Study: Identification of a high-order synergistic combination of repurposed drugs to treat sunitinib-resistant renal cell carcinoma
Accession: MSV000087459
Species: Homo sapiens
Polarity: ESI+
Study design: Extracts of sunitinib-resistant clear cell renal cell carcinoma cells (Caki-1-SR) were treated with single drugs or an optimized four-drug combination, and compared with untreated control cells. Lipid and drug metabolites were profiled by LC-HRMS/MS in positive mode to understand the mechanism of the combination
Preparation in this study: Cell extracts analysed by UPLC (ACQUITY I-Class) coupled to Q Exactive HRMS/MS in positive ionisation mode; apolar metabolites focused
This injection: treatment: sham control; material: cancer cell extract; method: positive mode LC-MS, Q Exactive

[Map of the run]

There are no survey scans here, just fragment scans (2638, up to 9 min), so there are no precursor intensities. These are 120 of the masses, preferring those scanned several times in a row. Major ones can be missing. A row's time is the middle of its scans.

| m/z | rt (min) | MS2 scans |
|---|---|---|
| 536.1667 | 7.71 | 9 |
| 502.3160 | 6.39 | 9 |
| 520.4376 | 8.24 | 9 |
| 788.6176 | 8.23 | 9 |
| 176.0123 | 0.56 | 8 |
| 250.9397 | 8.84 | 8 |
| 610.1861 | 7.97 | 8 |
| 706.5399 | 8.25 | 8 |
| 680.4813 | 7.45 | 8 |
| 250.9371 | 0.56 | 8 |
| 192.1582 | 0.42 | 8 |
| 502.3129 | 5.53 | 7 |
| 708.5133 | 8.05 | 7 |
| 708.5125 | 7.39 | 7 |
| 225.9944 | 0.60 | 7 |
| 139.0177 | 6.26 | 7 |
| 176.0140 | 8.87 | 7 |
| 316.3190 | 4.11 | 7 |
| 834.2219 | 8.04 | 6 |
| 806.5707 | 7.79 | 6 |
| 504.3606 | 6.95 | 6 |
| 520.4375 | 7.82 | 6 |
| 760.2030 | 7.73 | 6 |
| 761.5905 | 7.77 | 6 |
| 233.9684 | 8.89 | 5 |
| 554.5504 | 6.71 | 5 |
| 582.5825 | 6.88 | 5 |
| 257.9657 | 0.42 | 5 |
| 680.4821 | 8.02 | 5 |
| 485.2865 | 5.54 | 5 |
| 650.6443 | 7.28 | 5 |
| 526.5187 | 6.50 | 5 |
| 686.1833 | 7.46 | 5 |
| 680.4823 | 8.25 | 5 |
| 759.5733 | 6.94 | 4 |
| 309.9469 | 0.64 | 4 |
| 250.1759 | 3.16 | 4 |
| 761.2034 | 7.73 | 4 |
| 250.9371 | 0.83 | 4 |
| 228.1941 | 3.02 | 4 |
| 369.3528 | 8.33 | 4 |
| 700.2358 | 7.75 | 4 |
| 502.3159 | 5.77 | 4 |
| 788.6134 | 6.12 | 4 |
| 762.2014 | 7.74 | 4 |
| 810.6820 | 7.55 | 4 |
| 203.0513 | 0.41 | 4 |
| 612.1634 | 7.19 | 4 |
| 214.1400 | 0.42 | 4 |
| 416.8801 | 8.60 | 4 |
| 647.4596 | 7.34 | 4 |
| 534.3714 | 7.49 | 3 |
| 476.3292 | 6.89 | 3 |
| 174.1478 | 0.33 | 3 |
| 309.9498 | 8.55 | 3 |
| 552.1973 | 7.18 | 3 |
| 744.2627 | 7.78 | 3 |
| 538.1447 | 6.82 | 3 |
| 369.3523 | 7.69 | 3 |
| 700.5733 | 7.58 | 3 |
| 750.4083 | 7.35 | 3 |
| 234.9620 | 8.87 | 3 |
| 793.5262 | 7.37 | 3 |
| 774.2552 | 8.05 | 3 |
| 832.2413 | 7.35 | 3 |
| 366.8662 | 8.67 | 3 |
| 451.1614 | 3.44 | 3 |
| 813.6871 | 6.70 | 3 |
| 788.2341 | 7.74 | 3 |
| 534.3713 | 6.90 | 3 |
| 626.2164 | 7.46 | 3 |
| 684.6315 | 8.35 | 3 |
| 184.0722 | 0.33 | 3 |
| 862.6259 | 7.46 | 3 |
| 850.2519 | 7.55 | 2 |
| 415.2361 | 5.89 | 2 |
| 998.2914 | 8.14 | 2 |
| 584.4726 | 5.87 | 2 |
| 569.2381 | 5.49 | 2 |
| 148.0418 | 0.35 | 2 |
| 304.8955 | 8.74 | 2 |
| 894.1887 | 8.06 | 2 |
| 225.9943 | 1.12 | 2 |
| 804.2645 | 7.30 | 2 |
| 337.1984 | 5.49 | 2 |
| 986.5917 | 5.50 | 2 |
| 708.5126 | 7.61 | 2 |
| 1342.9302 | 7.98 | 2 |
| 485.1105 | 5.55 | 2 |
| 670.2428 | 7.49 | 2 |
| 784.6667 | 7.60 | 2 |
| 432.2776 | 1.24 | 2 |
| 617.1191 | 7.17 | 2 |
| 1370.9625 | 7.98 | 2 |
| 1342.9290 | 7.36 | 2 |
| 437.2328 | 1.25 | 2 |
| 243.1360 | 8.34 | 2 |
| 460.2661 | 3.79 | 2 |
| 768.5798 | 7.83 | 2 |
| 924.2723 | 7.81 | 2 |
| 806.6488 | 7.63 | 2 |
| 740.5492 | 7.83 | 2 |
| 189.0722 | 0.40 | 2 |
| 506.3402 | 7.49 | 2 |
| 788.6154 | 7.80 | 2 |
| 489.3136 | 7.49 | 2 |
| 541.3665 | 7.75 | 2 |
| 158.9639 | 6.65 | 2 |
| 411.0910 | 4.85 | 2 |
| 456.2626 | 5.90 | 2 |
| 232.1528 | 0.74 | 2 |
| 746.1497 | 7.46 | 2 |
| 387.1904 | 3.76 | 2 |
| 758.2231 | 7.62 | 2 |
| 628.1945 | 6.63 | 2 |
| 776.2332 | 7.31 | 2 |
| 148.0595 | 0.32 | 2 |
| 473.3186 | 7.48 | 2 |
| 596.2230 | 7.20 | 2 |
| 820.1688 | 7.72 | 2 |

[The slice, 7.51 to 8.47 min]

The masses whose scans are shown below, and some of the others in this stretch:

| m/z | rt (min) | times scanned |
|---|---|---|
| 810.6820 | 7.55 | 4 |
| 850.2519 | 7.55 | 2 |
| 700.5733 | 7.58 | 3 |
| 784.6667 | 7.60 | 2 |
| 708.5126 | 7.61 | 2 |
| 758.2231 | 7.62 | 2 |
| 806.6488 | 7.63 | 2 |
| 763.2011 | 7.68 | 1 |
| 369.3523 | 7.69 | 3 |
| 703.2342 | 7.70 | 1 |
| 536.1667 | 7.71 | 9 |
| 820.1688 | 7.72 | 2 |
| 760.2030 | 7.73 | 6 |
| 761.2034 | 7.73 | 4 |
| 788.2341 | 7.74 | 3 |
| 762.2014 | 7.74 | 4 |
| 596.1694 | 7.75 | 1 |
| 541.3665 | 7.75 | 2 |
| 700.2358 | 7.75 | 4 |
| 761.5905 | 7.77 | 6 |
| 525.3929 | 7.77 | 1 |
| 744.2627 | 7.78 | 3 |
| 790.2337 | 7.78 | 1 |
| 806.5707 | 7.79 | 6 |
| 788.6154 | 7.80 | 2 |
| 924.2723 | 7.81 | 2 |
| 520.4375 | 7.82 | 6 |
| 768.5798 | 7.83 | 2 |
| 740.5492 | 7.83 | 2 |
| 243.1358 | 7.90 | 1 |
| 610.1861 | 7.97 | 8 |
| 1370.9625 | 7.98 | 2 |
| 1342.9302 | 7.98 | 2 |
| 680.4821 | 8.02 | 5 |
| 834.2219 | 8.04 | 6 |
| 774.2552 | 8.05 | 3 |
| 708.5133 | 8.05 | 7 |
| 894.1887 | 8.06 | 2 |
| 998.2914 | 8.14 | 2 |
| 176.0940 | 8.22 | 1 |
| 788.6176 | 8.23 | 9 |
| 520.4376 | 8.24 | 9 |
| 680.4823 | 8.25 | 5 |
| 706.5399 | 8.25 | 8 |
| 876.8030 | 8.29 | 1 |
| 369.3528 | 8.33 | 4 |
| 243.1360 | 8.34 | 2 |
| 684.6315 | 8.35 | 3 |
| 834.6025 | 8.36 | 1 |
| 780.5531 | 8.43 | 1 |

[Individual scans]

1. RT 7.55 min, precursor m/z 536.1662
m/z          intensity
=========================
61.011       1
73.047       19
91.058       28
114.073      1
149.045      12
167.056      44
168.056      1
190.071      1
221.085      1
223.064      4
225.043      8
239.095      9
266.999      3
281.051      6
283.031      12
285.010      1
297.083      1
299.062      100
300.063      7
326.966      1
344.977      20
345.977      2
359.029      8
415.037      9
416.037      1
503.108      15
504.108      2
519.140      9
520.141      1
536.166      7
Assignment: Likely siloxane background ion. (p = 0.95)

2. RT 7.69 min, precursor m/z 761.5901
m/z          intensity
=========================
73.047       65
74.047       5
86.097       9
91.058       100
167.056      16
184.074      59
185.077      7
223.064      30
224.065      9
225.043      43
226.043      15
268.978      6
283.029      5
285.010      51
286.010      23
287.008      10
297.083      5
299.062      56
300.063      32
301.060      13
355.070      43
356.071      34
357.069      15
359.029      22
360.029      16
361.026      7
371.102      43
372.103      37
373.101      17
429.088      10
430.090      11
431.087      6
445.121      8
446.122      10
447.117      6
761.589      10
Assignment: Ion formula C42H83NO8P+; adduct and structure open. What was isolated is the M+1 isotope of that ion.

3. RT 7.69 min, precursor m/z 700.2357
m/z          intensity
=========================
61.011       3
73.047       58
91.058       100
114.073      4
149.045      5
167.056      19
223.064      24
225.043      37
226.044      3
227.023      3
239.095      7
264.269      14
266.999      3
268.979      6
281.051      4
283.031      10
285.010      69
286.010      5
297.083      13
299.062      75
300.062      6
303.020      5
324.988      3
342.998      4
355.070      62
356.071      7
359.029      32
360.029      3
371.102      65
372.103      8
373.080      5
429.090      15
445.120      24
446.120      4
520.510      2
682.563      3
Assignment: Likely siloxane background ion. (p = 0.95)

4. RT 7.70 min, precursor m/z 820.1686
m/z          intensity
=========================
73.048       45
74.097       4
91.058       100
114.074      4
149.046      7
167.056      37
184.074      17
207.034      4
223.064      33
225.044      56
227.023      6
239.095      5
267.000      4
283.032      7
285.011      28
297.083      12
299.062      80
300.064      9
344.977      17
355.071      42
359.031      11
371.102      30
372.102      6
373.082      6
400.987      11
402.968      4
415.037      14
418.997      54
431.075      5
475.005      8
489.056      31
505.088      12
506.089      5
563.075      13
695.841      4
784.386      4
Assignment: Likely siloxane background ion. (p = 0.95)

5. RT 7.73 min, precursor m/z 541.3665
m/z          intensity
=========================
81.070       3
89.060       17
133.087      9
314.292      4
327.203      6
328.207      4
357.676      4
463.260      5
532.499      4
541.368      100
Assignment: Ion C32H54KO4+, likely [M+K]+ of C32H54O4; structure open. Another ion of the same compound would help confirm this. (p = 0.87).
Peak assignments:
541.368 precursor
81.070 C6H9+

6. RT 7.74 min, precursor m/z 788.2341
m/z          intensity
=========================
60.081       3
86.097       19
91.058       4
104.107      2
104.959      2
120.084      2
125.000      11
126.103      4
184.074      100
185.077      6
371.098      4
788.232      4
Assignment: Likely siloxane background ion. This scan alone may not settle the call. (p = 0.93)

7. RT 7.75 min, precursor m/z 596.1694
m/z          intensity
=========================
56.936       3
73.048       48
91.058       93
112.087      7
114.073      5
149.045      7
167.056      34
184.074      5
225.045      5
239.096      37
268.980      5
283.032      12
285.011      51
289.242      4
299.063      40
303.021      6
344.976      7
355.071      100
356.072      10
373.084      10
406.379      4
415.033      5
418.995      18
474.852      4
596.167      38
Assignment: Likely siloxane background ion. (p = 0.95)

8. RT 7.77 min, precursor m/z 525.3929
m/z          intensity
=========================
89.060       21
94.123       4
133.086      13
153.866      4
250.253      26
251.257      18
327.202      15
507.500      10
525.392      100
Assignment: Appears at about the same time as scan 5, and the two masses fit one molecule, C32H54O4, as [M+K]+ there and [M+Na]+ here. That would make the ion C32H54NaO4+.

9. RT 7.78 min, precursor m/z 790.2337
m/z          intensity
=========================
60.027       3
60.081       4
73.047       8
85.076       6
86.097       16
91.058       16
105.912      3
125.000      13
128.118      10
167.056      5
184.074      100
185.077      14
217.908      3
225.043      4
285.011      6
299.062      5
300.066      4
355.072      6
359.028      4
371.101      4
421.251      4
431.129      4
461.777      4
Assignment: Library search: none. Formula: undetermined.

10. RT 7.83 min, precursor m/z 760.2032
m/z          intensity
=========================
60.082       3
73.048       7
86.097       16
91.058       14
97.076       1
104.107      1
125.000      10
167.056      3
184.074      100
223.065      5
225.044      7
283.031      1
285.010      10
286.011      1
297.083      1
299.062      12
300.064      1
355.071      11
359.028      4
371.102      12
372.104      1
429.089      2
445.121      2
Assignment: Likely siloxane background ion. This scan alone may not settle the call. (p = 0.93)

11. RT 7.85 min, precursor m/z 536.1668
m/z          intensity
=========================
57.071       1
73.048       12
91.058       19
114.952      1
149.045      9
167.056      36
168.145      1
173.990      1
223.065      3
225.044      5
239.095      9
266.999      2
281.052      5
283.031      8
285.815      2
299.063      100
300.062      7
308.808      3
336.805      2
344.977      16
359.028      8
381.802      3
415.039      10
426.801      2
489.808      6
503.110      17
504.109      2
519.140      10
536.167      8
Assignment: Likely siloxane background ion. (p = 0.95)

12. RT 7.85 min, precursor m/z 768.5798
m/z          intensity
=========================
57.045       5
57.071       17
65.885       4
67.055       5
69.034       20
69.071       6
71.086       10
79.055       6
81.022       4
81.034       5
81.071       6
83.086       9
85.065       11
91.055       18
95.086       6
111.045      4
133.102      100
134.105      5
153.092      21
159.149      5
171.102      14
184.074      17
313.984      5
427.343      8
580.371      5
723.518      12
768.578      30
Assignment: Ion C47H78NO7+, likely [M+NH4]+ of C47H74O7; structure open. This scan alone may not settle the call. (p = 0.75).
Structure candidates for C47H74O7 [M+NH4]+, most likely first:
CCCCCCCCCCCCCCCCCC(=O)OCC(O)C1OC(c2ccc(CCC)cc2)OC2C(CCC)OC(c3ccc(CCC)cc3)OC12 (in silico) (0.06)
CCCCCCCCCCCCCCCCCC(=O)OC(CO)C1OC(c2ccc(CCC)cc2)OC2C(CCC)OC(c3ccc(CCC)cc3)OC12 (in silico) (0.04)
not listed (0.90)
Peak assignments:
768.578 precursor
723.518 C45H71O7+ loss of C2H7N
427.343 C25H47O5+
171.102 C9H15O3+
153.092 C9H13O2+
133.102 C10H13+
111.045 C6H7O2+
95.086 C7H11+
91.055 C7H7+
85.065 C5H9O+
83.086 C6H11+
81.071 C6H9+
81.034 C5H5O+
79.055 C6H7+
71.086 C5H11+
69.071 C5H9+
69.034 C4H5O+
67.055 C5H7+
57.071 C4H9+

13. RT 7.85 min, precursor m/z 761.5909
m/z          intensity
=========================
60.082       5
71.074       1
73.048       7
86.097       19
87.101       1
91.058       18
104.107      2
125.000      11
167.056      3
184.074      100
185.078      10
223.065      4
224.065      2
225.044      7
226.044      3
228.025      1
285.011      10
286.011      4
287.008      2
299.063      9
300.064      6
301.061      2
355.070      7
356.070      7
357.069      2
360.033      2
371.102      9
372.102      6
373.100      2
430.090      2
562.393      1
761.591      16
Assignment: Lipid PC 34:1 (C42H82NO8P, [M+H]+); chains and positions are not fixed. What was isolated is the M+1 isotope of that ion. (p = 0.91)

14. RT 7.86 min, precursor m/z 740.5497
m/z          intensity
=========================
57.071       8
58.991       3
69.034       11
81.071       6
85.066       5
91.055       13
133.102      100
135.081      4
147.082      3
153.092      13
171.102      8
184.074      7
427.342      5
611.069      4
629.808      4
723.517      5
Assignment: Best ion formula, uncertain: C45H74NO7+. (p = 0.68).
Structure candidates for C45H70O7 [M+NH4]+, most likely first:
CCCCCCCCCCCCCCCC(=O)OCC(O)C1OC(c2ccc(CCC)cc2)OC2C(CCC)OC(c3ccc(CCC)cc3)OC12 (in silico) (0.12)
CCCCCCCCCCCCCCCC(=O)OC(CO)C1OC(c2ccc(CCC)cc2)OC2C(CCC)OC(c3ccc(CCC)cc3)OC12 (in silico) (0.03)
not listed (0.85)
Peak assignments:
723.517 C45H71O7+ loss of NH3
427.342 C25H47O5+
171.102 C9H15O3+
153.092 C9H13O2+
133.102 C10H13+
91.055 C7H7+
85.066 C5H9O+
81.071 C6H9+
69.034 C4H5O+
57.071 C4H9+

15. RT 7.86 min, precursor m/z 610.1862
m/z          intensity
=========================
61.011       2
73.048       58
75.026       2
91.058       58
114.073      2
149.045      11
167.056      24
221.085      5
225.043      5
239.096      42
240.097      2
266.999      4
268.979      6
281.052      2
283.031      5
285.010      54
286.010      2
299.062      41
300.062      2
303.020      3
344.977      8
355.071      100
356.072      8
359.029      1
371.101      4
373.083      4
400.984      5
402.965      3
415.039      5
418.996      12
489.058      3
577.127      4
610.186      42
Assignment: Likely siloxane background ion. (p = 0.95)

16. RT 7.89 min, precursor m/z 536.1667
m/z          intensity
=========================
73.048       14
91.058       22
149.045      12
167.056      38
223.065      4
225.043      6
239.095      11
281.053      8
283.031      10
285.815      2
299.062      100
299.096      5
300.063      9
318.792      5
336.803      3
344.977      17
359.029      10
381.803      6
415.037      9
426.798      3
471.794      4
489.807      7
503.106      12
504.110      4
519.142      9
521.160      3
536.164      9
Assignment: Likely siloxane background ion. (p = 0.95)

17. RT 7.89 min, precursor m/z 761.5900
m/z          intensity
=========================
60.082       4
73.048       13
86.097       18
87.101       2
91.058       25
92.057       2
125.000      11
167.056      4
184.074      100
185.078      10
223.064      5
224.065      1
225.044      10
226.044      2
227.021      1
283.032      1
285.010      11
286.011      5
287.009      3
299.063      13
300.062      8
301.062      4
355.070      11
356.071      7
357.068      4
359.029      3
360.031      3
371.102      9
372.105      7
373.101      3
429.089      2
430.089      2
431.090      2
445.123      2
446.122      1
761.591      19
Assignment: Lipid PC 34:1 (C42H82NO8P, [M+H]+); chains and positions are not fixed. What was isolated is the M+1 isotope of that ion. (p = 0.91)

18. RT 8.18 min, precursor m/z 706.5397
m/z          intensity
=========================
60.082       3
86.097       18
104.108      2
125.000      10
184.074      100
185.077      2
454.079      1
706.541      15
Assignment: [M+H]+ of PC 30:0, C38H76NO8P (rule-based lipid annotation). Sum composition; the individual chains are not resolved.
Peak assignments:
706.541 precursor
184.074 C5H15NO4P+
125.000 C2H6O4P+
86.097 C5H12N+

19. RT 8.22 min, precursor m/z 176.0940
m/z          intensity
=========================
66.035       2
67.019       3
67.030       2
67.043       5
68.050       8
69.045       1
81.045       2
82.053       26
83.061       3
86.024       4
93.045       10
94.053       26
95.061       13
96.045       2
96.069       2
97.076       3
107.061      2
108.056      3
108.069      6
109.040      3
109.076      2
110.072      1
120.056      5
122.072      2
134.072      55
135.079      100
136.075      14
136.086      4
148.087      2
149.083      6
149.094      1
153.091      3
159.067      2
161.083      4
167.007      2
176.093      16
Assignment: Ion formula C8H10N5+; adduct and structure open. (p = 0.99).
Peak assignments:
176.093 precursor
149.083 C7H9N4+ loss of HCN
134.072 C7H8N3+ loss of CH2N2
120.056 C6H6N3+ loss of C2H4N2
95.061 C5H7N2+ loss of C3H3N3
93.045 C5H5N2+ loss of C3H5N3
68.050 C4H6N+ loss of C4H4N4

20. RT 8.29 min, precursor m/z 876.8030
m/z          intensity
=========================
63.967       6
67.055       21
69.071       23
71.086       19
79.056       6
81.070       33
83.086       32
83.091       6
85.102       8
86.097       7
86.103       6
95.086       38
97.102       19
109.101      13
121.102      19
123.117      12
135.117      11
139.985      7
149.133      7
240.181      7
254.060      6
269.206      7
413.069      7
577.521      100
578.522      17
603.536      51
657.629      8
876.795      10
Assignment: Lipid: TG 52:2 (C55H102O6, [M+NH4]+).
Peak assignments:
876.795 precursor
603.536 C39H71O4+
577.521 C37H69O4+
149.133 C11H17+
135.117 C10H15+
123.117 C9H15+
121.102 C9H13+
109.101 C8H13+
97.102 C7H13+
95.086 C7H11+
85.102 C6H13+
83.086 C6H11+
81.070 C6H9+
79.056 C6H7+
71.086 C5H11+
69.071 C5H9+
67.055 C5H7+

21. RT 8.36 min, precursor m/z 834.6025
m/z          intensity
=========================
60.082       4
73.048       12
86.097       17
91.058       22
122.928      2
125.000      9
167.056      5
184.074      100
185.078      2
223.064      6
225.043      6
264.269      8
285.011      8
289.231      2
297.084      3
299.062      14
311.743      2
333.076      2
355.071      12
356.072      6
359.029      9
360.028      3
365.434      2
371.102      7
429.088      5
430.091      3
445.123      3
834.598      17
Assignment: Level 3: PC 40:6 | C48H84NO8P | [M+H]+. Sum composition; the individual chains are not resolved.
Peak assignments:
834.598 precursor
264.269 C18H34N+
184.074 C5H15NO4P+
125.000 C2H6O4P+
86.097 C5H12N+
60.082 C3H10N+

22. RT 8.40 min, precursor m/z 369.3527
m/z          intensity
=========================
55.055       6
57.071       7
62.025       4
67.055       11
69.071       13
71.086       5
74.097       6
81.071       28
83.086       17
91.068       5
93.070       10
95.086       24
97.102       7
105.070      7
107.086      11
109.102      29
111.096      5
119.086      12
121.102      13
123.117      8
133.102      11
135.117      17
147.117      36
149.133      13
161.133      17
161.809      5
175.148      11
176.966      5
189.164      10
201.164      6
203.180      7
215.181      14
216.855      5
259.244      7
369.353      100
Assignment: Ion formula C27H45+; adduct and structure open. (p = 1.00). Class: Steroids and steroid derivatives.
Peak assignments:
369.353 precursor
259.244 C19H31+ loss of C8H14
215.181 C16H23+ loss of C11H22
203.180 C15H23+ loss of C12H22
201.164 C15H21+ loss of C12H24
189.164 C14H21+ loss of C13H24
175.148 C13H19+ loss of C14H26
161.133 C12H17+
149.133 C11H17+
147.117 C11H15+
135.117 C10H15+
133.102 C10H13+
123.117 C9H15+
121.102 C9H13+
119.086 C9H11+
109.102 C8H13+
107.086 C8H11+
105.070 C8H9+
97.102 C7H13+
95.086 C7H11+
93.070 C7H9+
83.086 C6H11+
81.071 C6H9+
71.086 C5H11+
69.071 C5H9+
67.055 C5H7+
57.071 C4H9+
55.055 C4H7+

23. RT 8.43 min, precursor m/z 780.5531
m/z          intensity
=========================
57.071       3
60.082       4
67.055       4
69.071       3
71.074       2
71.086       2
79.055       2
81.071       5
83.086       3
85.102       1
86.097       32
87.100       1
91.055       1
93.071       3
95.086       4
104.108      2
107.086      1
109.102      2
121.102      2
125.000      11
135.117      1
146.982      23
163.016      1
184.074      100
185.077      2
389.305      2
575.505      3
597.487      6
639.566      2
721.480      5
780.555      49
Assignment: Ion formula C42H80NNaO8P+; adduct and structure open. (p = 0.98). Class: Glycerophospholipids. Another ion of the same compound would help confirm this.
Peak assignments:
780.555 precursor
721.480 C39H71NaO8P+ loss of C3H9N
146.982 C2H5NaO4P+
95.086 C7H11+
86.097 C5H12N+
81.071 C6H9+
60.082 C3H10N+

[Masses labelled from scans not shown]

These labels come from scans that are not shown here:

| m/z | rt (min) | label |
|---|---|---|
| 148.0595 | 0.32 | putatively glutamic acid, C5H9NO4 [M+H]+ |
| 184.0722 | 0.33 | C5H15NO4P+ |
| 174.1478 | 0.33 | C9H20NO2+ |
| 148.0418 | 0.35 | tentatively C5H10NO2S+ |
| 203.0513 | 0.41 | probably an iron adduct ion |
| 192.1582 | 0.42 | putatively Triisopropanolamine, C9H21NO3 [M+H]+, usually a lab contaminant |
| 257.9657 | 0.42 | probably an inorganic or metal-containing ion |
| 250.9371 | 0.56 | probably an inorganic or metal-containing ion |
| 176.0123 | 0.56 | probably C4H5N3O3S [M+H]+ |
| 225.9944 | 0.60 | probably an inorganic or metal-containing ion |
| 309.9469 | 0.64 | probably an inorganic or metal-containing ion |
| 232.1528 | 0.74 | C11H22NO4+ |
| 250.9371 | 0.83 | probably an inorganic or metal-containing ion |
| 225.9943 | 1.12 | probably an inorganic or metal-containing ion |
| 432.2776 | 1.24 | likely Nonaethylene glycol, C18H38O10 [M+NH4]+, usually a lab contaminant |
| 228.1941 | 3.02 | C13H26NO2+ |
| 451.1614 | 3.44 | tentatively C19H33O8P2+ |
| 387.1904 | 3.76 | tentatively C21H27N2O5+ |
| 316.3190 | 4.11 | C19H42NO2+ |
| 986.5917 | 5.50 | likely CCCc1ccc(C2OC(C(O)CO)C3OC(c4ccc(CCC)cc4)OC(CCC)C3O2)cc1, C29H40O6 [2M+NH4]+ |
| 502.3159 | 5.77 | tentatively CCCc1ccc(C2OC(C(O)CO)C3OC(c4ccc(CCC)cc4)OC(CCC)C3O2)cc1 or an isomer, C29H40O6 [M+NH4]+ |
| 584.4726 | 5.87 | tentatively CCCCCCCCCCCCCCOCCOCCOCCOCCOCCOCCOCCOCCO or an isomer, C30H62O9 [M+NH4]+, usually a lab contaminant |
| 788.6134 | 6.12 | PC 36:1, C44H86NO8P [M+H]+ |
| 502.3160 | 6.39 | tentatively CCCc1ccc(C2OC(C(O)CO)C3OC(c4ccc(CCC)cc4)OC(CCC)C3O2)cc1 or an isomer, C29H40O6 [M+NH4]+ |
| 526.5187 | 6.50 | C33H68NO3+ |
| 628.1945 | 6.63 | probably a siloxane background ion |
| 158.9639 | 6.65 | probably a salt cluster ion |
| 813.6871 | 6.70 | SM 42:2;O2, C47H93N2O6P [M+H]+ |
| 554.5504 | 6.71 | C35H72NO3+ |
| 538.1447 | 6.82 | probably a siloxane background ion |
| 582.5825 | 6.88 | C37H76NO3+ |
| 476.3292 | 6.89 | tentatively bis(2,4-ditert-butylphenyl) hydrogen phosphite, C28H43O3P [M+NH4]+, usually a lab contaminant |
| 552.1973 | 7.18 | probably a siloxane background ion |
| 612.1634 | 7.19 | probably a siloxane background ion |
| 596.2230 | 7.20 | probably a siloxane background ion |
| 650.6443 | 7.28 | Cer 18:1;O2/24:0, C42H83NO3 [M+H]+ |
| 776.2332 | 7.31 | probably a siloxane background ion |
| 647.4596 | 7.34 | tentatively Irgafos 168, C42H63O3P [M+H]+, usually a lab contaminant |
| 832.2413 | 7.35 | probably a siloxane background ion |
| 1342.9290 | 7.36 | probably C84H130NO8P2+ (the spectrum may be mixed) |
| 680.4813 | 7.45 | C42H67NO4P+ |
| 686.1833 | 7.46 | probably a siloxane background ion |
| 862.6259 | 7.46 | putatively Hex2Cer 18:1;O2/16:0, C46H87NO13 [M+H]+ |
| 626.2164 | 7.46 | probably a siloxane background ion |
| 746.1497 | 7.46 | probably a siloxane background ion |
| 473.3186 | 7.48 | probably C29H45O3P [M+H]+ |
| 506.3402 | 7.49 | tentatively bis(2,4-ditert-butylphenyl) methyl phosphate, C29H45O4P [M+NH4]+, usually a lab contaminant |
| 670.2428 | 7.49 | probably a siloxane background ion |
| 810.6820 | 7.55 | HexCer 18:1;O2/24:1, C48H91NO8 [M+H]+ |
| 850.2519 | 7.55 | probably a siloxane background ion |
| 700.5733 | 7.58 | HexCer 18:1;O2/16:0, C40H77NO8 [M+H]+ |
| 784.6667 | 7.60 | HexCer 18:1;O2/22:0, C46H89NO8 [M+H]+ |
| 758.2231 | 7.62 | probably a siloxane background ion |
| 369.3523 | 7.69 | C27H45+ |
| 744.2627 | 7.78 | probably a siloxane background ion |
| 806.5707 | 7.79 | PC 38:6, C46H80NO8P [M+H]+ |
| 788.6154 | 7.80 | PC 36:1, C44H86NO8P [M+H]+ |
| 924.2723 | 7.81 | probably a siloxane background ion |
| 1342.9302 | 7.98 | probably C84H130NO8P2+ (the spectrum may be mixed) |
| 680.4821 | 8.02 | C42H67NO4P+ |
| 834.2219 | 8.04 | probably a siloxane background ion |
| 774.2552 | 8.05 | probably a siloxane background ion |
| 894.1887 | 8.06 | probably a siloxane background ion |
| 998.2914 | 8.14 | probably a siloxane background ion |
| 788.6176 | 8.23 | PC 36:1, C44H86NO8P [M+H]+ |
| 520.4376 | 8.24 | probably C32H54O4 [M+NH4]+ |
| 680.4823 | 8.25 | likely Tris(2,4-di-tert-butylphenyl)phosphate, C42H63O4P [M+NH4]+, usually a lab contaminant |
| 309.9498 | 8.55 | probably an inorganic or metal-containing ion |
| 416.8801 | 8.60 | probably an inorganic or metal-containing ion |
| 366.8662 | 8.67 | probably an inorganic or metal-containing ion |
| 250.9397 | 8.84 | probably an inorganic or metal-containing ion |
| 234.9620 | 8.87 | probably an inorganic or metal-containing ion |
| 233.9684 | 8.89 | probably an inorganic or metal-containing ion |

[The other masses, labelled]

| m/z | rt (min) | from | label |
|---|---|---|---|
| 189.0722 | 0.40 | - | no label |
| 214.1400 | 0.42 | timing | probably [M+Na]+ of the molecule that gives 192.1582 (putatively Triisopropanolamine), usually a lab contaminant |
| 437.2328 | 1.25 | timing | probably [M+Na]+ of the molecule that gives 432.2776 (likely Nonaethylene glycol), usually a lab contaminant |
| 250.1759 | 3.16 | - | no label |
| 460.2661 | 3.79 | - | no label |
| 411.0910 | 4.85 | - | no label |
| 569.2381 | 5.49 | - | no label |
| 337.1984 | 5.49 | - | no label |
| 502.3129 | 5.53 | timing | probably [M+NH4]+ of the molecule that gives 986.5917 (C29H40O6) |
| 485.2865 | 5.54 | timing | probably [M+H]+ of the molecule that gives 986.5917 (C29H40O6) |
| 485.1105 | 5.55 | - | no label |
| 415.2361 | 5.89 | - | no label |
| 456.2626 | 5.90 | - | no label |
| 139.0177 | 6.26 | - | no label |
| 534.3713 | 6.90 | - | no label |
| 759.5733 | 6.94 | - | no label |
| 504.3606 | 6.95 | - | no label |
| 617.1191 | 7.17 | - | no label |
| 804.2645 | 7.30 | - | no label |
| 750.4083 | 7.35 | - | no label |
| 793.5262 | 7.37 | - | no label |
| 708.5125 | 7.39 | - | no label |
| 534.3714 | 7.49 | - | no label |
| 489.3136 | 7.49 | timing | probably [M+H]+ of the molecule that gives 506.3402 (tentatively bis(2,4-ditert-butylphenyl) methyl phosphate), usually a lab contaminant |
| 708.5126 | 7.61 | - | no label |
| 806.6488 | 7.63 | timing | probably [M+Na]+ of the molecule that gives 784.6667 (HexCer 18:1;O2/22:0) |
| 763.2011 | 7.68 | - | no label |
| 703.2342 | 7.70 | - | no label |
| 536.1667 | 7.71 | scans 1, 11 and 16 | probably a siloxane background ion |
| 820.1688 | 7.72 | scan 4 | probably a siloxane background ion |
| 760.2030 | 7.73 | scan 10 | probably a siloxane background ion |
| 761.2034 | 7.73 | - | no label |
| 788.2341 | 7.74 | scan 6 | probably a siloxane background ion |
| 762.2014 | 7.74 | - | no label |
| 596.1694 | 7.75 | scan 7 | probably a siloxane background ion |
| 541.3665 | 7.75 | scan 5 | probably C32H54O4 [M+K]+ |
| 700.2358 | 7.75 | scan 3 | probably a siloxane background ion |
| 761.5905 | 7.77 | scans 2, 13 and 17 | perhaps an isotope peak of C42H83NO8P+ |
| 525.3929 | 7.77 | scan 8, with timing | probably [M+Na]+ of the molecule that gives 541.3665 (C32H54O4) |
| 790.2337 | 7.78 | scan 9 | no label |
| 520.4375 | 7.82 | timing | probably [M+NH4]+ of the molecule that gives 541.3665 (C32H54O4) |
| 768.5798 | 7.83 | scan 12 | probably C47H74O7 [M+NH4]+ |
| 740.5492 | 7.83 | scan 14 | tentatively C45H74NO7+ |
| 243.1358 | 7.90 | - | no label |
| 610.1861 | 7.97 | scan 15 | probably a siloxane background ion |
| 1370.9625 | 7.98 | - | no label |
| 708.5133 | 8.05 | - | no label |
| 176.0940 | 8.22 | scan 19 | C8H10N5+ |
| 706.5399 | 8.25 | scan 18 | PC 30:0, C38H76NO8P [M+H]+ |
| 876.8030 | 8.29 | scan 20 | TG 52:2, C55H102O6 [M+NH4]+ |
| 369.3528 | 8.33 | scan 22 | C27H45+ |
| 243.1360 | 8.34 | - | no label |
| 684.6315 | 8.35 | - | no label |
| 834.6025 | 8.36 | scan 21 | PC 40:6, C48H84NO8P [M+H]+ |
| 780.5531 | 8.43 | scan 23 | probably C42H80NNaO8P+ |
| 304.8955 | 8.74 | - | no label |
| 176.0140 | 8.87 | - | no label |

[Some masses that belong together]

- At 0.42 min, 2 masses probably come from one molecule, putatively Triisopropanolamine (C9H21NO3), usually a lab contaminant: 192.1582 [M+H]+ and 214.1400 [M+Na]+.
- At 1.24 min, 2 masses probably come from one molecule, likely Nonaethylene glycol (C18H38O10), usually a lab contaminant: 432.2776 [M+NH4]+ and 437.2328 [M+Na]+.
- At 5.50 min, 3 masses probably come from one molecule, likely CCCc1ccc(C2OC(C(O)CO)C3OC(c4ccc(CCC)cc4)OC(CCC)C3O2)cc1 (C29H40O6): 986.5917 [2M+NH4]+, 485.2865 [M+H]+ and 502.3129 [M+NH4]+.
- At 7.49 min, 2 masses probably come from one molecule, tentatively bis(2,4-ditert-butylphenyl) methyl phosphate (C29H45O4P), usually a lab contaminant: 506.3402 [M+NH4]+ and 489.3136 [M+H]+.
- At 7.60 min, 2 masses probably come from one molecule, HexCer 18:1;O2/22:0 (C46H89NO8): 784.6667 [M+H]+ and 806.6488 [M+Na]+.
- At 7.75 min, 3 masses probably come from one molecule, C32H54O4: 541.3665 [M+K]+, 525.3929 [M+Na]+ and 520.4375 [M+NH4]+.